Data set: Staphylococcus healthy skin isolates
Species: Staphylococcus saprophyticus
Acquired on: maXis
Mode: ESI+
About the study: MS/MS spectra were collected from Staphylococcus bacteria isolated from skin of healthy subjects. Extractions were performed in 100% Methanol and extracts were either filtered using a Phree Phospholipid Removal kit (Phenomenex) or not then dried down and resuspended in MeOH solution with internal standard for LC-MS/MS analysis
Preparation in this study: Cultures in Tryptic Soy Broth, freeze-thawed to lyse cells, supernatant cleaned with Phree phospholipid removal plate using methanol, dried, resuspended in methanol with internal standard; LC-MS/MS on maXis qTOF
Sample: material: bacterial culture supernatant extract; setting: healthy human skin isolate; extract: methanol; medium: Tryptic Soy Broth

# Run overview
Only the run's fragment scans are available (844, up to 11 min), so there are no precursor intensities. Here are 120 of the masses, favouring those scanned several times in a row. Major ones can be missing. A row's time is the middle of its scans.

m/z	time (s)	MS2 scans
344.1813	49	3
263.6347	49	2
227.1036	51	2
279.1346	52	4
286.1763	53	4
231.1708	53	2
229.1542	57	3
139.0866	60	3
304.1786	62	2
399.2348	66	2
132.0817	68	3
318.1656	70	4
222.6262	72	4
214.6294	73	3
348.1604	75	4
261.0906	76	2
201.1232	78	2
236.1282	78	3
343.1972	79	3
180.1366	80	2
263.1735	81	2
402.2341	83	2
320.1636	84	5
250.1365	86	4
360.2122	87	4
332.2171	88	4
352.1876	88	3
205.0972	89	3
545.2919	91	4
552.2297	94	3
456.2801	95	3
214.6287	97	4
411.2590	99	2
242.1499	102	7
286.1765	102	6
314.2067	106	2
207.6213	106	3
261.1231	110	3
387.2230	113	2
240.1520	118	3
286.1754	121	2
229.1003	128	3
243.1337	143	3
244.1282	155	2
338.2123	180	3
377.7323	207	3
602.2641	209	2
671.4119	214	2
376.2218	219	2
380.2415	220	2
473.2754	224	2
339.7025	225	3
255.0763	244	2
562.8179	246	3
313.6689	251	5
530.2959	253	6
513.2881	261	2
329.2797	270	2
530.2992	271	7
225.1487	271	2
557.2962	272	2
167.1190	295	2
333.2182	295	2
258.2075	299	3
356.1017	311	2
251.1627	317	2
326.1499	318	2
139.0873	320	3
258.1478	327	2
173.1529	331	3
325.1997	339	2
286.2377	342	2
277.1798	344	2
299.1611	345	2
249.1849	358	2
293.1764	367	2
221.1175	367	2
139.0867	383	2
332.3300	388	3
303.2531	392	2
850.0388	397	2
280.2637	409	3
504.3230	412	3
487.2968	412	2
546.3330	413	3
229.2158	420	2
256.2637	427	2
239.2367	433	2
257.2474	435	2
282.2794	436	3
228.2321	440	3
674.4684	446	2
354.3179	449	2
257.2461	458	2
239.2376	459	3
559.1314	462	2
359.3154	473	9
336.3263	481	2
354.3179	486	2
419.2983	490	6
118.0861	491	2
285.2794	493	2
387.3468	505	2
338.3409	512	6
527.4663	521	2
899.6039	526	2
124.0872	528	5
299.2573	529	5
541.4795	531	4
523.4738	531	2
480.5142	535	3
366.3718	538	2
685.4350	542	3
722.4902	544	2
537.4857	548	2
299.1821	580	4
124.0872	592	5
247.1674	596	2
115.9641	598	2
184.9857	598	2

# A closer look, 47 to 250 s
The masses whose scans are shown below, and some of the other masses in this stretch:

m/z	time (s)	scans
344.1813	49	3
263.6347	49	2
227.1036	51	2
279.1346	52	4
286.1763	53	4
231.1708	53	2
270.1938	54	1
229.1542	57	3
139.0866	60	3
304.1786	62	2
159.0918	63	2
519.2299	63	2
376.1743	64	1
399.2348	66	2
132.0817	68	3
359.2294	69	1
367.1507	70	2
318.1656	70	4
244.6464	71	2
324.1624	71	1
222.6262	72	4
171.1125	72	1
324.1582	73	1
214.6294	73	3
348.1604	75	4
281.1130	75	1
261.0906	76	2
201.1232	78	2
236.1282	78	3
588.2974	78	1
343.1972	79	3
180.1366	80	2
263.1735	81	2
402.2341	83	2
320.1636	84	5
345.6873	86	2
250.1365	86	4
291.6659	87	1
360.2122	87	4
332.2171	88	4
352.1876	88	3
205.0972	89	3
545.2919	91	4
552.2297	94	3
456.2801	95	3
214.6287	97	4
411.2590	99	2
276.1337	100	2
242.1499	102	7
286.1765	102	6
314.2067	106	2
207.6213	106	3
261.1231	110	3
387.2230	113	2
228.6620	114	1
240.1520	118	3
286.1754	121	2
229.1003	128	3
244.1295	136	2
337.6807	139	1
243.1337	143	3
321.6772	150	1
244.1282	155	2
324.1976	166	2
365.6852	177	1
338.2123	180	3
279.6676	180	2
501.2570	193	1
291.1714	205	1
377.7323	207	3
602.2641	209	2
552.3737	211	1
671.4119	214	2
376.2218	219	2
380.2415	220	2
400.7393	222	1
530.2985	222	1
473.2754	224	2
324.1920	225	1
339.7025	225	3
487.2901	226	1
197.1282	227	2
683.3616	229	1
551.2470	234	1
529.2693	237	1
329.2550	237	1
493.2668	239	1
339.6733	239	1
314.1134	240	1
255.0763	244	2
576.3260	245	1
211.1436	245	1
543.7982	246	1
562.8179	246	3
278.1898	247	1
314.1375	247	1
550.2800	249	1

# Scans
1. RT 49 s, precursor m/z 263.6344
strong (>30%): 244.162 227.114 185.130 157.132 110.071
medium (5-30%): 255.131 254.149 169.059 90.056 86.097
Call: No confident formula. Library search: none.

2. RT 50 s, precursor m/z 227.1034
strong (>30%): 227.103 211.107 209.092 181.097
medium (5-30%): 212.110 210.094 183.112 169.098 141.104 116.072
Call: Best ion formula, uncertain: C10H15N2O4+.
Peak assignments: 116.072: C5H10NO2+; 141.104: C7H13N2O+; 169.098: C8H13N2O2+; 181.097: C9H13N2O2+; 183.112: C9H15N2O2+; 209.092: C10H13N2O3+; 227.103: C10H15N2O4+ (precursor)
Chance of each structure for C10H14N2O4 [M+H]+: Cyclo(Pro-Glu), O=C(O)CCC1NC(=O)C2CCCN2C1=O: 35%; not listed: 65%

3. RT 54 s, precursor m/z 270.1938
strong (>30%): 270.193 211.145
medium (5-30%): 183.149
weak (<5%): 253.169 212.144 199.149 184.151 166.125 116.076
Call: Best ion formula, uncertain: C12H24N5O2+. This scan alone may not settle the call.
Peak assignments: 183.149: C10H19N2O+; 211.145: C11H19N2O2+; 270.193: C12H24N5O2+ (precursor)
Chance of each structure for C12H23N5O2 [M+H]+: cyclo(L-Leu-Arg), CC(C)CC1NC(=O)C(CCCNC(=N)N)NC1=O: 24%; CCC(C)C1NC(=O)C(CCCNC(=N)N)NC1=O (in silico): 3%; not listed: 73%

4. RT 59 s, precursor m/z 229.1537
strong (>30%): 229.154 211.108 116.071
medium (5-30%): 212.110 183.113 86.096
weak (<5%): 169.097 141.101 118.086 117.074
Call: Best ion formula, uncertain: C11H21N2O3+. Class: Carboxylic acids and derivatives. May be an in-source fragment.
Peak assignments: 86.096: C5H12N+; 116.071: C5H10NO2+; 118.086: C5H12NO2+; 141.101: C7H13N2O+; 169.097: C8H13N2O2+; 183.113: C9H15N2O2+; 229.154: C11H21N2O3+ (precursor)

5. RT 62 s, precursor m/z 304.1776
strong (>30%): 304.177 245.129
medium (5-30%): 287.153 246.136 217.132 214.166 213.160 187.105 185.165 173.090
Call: Ion C15H22N5O2+, likely [M+H]+ of C15H21N5O2; structure open.
Peak assignments: 245.129: C14H17N2O2+; 246.136: C12H16N5O+; 287.153: C15H19N4O2+; 304.177: C15H22N5O2+ (precursor)
Chance of each structure for C15H21N5O2 [M+H]+: N=C(N)NCCCC1NC(=O)C(Cc2ccccc2)NC1=O: 43%; not listed: 57%

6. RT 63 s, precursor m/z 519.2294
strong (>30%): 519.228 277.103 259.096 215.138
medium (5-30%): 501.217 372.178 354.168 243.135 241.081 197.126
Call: Ion C21H35N4O11+, likely [M+H]+ of C21H34N4O11; structure open. Class: Polypeptides. This scan alone may not settle the call.
Peak assignments: 215.138: C10H19N2O3+; 241.081: C10H13N2O5+; 243.135: C11H19N2O4+; 277.103: C10H17N2O7+; 372.178: C16H26N3O7+; 501.217: C21H33N4O10+; 519.228: C21H35N4O11+ (precursor)

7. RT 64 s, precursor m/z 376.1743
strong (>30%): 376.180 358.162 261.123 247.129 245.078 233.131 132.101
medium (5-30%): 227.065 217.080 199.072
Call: Losses from the precursor: H2O to 358.162. No confident formula. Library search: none.

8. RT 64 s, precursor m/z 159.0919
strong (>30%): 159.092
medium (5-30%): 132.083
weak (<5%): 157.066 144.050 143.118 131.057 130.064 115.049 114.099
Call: Ion formula C10H11N2+; adduct and structure open. This scan alone may not settle the call.

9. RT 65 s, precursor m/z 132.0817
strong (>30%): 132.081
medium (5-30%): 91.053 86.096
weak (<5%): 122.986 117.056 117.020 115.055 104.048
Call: Best ion formula, uncertain: C9H10N+. This scan alone may not settle the call.

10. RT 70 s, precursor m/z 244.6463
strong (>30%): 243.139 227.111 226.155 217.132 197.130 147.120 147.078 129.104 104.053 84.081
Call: No confident formula. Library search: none.

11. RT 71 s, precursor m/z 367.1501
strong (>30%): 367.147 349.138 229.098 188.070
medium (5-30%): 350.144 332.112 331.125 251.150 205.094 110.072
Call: Ion C17H23N2O7+, likely [M+H]+ of C17H22N2O7; structure open. This scan alone may not settle the call.
Peak assignments: 188.070: C11H10NO2+; 229.098: C13H13N2O2+; 331.125: C17H19N2O5+; 332.112: C17H18NO6+; 349.138: C17H21N2O6+; 367.147: C17H23N2O7+ (precursor)

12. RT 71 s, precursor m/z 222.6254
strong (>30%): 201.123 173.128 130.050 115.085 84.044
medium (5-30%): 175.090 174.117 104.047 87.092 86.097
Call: No confident formula. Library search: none.

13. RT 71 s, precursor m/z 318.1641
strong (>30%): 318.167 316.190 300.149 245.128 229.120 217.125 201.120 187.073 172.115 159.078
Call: Best ion formula, uncertain: C13H24N3O6+. This scan alone may not settle the call.
Peak assignments: 159.078: C6H11N2O3+; 187.073: C7H11N2O4+; 229.120: C10H17N2O4+; 318.167: C13H24N3O6+ (precursor)
Chance of each structure for C13H23N3O6 [M+H]+: Glu-Gly-Ile, CCC(C)C(NC(=O)CNC(=O)C(N)CCC(=O)O)C(=O)O: 12%; Glu-Gly-Leu, CC(C)CC(NC(=O)CNC(=O)C(N)CCC(=O)O)C(=O)O: 4%; not listed: 84%

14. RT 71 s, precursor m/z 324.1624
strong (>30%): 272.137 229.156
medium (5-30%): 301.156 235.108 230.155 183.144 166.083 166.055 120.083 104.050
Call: Losses from the precursor: C2H8NO4P to 183.144. No confident formula. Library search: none.

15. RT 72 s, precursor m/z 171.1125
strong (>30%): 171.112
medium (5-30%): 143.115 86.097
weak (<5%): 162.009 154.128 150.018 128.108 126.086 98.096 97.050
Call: Ion formula C8H15N2O2+; adduct and structure open. This scan alone may not settle the call.

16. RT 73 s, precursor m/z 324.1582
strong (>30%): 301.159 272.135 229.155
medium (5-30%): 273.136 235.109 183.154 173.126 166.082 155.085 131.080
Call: Low-mass fragments fit 131.080 C5H11N2O2+. No confident formula. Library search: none.

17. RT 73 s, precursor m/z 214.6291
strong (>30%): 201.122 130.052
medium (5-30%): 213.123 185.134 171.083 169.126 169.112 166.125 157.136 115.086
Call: No confident formula. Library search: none.

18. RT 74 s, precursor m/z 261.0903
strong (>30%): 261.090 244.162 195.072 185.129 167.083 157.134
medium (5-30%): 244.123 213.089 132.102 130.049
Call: Tentatively PyroGlu-Met, CSCCC(NC(=O)C1CCC(=O)N1)C(=O)O or a related isomer (C10H16N2O4S, [M+H]+). This scan alone may not settle the call.
Peak assignments: 130.049: C5H8NO3+; 132.102: C6H14NO2+; 157.134: C8H17N2O+; 185.129: C9H17N2O2+; 261.090: C10H17N2O4S+ (precursor)
Chance of each structure for C10H16N2O4S [M+H]+: PyroGlu-Met, CSCCC(NC(=O)C1CCC(=O)N1)C(=O)O: 27%; not listed: 73%

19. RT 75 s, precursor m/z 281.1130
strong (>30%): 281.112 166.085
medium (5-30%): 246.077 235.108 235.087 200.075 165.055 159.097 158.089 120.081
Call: Tentatively Asp-Phe, NC(CC(=O)O)C(=O)NC(Cc1ccccc1)C(=O)O or a related isomer (C13H16N2O5, [M+H]+). Class: Carboxylic acids and derivatives.
Peak assignments: 120.081: C8H10N+; 165.055: C9H9O3+; 166.085: C9H12NO2+; 235.108: C12H15N2O3+; 246.077: C13H12NO4+; 281.112: C13H17N2O5+ (precursor)

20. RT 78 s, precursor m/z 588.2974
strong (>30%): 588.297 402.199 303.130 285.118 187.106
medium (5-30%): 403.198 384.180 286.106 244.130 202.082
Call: Best ion formula, uncertain: C24H42N7O10+. Class: Carboxylic acids and derivatives.

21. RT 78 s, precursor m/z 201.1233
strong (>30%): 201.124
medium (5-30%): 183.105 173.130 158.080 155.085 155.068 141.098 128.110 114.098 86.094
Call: Ion formula C9H17N2O3+; adduct and structure open. This scan alone may not settle the call.

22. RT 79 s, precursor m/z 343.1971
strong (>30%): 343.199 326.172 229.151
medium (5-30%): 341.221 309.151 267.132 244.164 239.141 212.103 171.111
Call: Best ion formula, uncertain: C15H27N4O5+. This scan alone may not settle the call.
Peak assignments: 171.111: C8H15N2O2+; 212.103: C9H14N3O3+; 239.141: C12H19N2O3+; 244.164: C11H22N3O3+; 267.132: C13H19N2O4+; 326.172: C15H24N3O5+; 343.199: C15H27N4O5+ (precursor)

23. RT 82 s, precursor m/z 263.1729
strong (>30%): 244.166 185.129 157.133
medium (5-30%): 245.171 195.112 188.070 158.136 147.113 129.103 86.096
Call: Low-mass fragments fit 86.096 C5H12N+. No confident formula. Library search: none.

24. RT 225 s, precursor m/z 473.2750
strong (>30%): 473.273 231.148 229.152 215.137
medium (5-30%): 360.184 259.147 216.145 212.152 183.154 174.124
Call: Best ion formula, uncertain: C25H37N4O5+. This scan alone may not settle the call.
Peak assignments: 174.124: C7H16N3O2+; 215.137: C10H19N2O3+; 229.152: C11H21N2O3+; 259.147: C20H19+; 473.273: C25H37N4O5+ (precursor)

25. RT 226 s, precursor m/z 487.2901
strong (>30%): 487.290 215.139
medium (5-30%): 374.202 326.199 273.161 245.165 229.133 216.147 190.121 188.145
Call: Best ion formula, uncertain: C26H39N4O5+.
Peak assignments: 188.145: C13H18N+; 190.121: C12H16NO+; 215.139: C10H19N2O3+; 229.133: C14H17N2O+; 245.165: C15H21N2O+; 273.161: C16H21N2O2+; 374.202: C20H28N3O4+; 487.290: C26H39N4O5+ (precursor)

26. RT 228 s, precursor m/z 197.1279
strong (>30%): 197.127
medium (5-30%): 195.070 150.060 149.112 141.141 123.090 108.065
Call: Best ion formula, uncertain: C10H17N2O2+. This scan alone may not settle the call.

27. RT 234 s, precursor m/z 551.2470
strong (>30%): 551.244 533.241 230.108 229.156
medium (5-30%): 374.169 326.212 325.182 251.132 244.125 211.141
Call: Losses from the precursor: H2O to 533.241. No confident formula. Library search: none.

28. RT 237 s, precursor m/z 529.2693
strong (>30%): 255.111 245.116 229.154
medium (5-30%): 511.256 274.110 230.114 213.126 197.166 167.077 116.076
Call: Losses from the precursor: H2O to 511.256. Formula candidates: C29H41N2O5S+, score 0.09. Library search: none.

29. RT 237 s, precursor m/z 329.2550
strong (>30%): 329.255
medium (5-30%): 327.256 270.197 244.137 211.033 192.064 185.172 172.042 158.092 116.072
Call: Best ion formula, uncertain: C16H33N4O3+. This scan alone may not settle the call.

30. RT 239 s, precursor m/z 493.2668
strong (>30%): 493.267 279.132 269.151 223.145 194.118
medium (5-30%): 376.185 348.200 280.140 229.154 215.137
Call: Ion C24H37N4O7+, likely [M+H]+ of C24H36N4O7; structure open. This scan alone may not settle the call.
Peak assignments: 194.118: C11H16NO2+; 215.137: C10H19N2O3+; 223.145: C12H19N2O2+; 229.154: C11H21N2O3+; 280.140: C11H22NO7+; 348.200: C16H30NO7+; 376.185: C19H26N3O5+

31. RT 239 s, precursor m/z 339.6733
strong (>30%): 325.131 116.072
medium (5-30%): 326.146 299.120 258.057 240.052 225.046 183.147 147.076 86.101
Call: Low-mass fragments fit 116.072 C5H10NO2+. No confident formula. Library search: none.

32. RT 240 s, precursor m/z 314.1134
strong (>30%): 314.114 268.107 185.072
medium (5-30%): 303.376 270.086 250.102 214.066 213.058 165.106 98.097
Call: Best ion formula, uncertain: C16H16N3O4+. This scan alone may not settle the call.

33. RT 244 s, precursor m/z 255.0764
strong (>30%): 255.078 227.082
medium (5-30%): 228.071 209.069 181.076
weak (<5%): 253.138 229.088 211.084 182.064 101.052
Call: Ion C14H11N2O3+, likely [M+H]+ of C14H10N2O3; structure open. This scan alone may not settle the call.
Peak assignments: 181.076: C12H9N2+; 209.069: C13H9N2O+; 227.082: C13H11N2O2+; 255.078: C14H11N2O3+ (precursor)
Chance of each structure for C14H10N2O3 [M+H]+: 9H-Pyrido(3,4-b)indole-3-carboxylic acid, 1-acetyl-, CC(=O)c1nc(C(=O)O)cc2c1[nH]c1ccccc12: 17%; not listed: 83%

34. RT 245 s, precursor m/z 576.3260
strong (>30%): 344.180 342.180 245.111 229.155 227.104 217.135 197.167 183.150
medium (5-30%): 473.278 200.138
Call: No confident formula. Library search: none.

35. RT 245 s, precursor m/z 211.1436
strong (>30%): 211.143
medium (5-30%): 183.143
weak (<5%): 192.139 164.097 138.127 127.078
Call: Best ion formula, uncertain: C11H19N2O2+.

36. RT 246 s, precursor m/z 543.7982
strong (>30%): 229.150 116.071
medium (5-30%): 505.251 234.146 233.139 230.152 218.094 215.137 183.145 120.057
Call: Low-mass fragments fit 116.071 C5H10NO2+. No confident formula. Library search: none.

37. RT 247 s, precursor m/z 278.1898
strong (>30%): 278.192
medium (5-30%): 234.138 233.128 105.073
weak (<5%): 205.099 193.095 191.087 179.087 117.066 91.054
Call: Ion formula C20H24N+; adduct and structure open. This scan alone may not settle the call.

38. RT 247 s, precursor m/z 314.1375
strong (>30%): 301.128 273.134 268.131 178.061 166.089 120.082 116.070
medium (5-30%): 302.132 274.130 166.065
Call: Best ion formula, uncertain: C18H20NO4+.
Peak assignments: 116.070: C5H10NO2+; 120.082: C8H10N+; 166.065: C12H8N+; 268.131: C17H18NO2+
Chance of each structure for C18H19NO4 [M+H]+: 2-[[2-(4-methylphenoxy)acetyl]amino]-3-phenylpropanoic acid, Cc1ccc(OCC(=O)NC(Cc2ccccc2)C(=O)O)cc1: 7%; O=C(O)C(Cc1ccccc1)N1C(=O)C2C3CCC(C3)C2C1=O: 7%; 2-[[2-(3-methylphenoxy)acetyl]amino]-3-phenylpropanoic acid, Cc1cccc(OCC(=O)NC(Cc2ccccc2)C(=O)O)c1: 4%; CC(Oc1ccccc1)C(=O)NC(Cc1ccccc1)C(=O)O (in silico): 4%; not listed: 78%

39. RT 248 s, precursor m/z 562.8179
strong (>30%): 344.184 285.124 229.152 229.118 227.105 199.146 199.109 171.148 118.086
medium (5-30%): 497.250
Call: Low-mass fragments fit 118.086 C5H12NO2+. No confident formula. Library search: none.

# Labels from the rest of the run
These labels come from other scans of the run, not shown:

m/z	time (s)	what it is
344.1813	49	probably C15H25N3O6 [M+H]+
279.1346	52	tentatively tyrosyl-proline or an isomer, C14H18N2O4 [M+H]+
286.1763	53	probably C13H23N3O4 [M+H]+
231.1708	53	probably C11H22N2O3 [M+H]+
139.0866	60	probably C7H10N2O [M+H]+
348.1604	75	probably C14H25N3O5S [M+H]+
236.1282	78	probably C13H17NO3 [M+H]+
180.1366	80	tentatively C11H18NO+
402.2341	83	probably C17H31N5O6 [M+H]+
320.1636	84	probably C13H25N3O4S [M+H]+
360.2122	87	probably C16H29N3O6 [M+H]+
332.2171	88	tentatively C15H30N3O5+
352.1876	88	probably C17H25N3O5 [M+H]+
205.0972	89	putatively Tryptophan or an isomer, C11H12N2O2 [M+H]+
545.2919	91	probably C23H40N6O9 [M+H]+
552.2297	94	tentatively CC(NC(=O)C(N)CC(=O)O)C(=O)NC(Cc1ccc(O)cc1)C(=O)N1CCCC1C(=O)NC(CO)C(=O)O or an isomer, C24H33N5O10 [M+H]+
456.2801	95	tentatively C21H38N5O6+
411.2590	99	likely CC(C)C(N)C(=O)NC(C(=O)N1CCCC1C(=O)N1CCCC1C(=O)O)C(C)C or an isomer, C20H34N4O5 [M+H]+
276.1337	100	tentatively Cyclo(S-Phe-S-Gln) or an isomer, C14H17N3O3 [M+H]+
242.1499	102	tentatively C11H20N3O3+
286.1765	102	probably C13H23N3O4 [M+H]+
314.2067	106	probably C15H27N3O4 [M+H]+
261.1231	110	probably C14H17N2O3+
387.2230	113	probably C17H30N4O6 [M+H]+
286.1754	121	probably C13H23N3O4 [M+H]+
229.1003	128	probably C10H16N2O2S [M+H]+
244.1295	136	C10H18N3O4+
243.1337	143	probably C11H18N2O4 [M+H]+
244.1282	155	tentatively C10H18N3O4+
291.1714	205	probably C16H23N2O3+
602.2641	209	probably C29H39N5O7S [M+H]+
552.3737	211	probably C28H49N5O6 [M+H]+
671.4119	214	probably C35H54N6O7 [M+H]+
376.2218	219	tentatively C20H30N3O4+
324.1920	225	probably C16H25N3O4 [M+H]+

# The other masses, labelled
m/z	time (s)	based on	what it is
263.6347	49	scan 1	unknown
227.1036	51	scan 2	tentatively C10H15N2O4+
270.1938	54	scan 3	tentatively C12H24N5O2+
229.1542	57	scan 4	tentatively C11H21N2O3+
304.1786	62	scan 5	probably C15H21N5O2 [M+H]+
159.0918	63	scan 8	probably C10H11N2+
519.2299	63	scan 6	probably C21H34N4O11 [M+H]+
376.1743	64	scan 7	unknown
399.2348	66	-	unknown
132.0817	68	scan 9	tentatively C9H10N+
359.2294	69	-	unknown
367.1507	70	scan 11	probably C17H22N2O7 [M+H]+
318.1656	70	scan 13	tentatively C13H24N3O6+
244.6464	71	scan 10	unknown
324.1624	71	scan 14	unknown
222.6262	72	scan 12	unknown
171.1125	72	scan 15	probably C8H15N2O2+
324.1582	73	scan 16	unknown
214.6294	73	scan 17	unknown
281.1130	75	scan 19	tentatively Asp-Phe or an isomer, C13H16N2O5 [M+H]+
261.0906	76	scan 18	tentatively PyroGlu-Met or an isomer, C10H16N2O4S [M+H]+
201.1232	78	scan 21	probably C9H17N2O3+
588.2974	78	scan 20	tentatively C24H42N7O10+
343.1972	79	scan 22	tentatively C15H27N4O5+
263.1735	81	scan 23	unknown
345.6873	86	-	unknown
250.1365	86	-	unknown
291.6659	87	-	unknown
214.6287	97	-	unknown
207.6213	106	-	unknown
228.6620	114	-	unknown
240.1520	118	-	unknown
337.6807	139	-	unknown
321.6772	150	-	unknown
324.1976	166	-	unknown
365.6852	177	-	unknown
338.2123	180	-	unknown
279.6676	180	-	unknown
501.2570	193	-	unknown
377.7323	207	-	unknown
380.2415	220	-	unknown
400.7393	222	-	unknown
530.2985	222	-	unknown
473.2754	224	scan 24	tentatively C25H37N4O5+
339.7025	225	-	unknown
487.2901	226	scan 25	tentatively C26H39N4O5+
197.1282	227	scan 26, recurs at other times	tentatively C10H17N2O2+ (perhaps background, or a peak's tail)
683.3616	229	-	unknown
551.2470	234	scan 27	unknown
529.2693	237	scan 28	unknown
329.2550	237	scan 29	tentatively C16H33N4O3+
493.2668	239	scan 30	probably C24H36N4O7 [M+H]+
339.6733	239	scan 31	unknown
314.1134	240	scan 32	tentatively C16H16N3O4+
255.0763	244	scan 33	probably C14H10N2O3 [M+H]+
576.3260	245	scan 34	unknown
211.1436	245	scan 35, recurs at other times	tentatively C11H19N2O2+ (perhaps background, or a peak's tail)
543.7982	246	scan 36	unknown
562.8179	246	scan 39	unknown
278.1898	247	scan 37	probably C20H24N+
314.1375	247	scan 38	tentatively C18H20NO4+
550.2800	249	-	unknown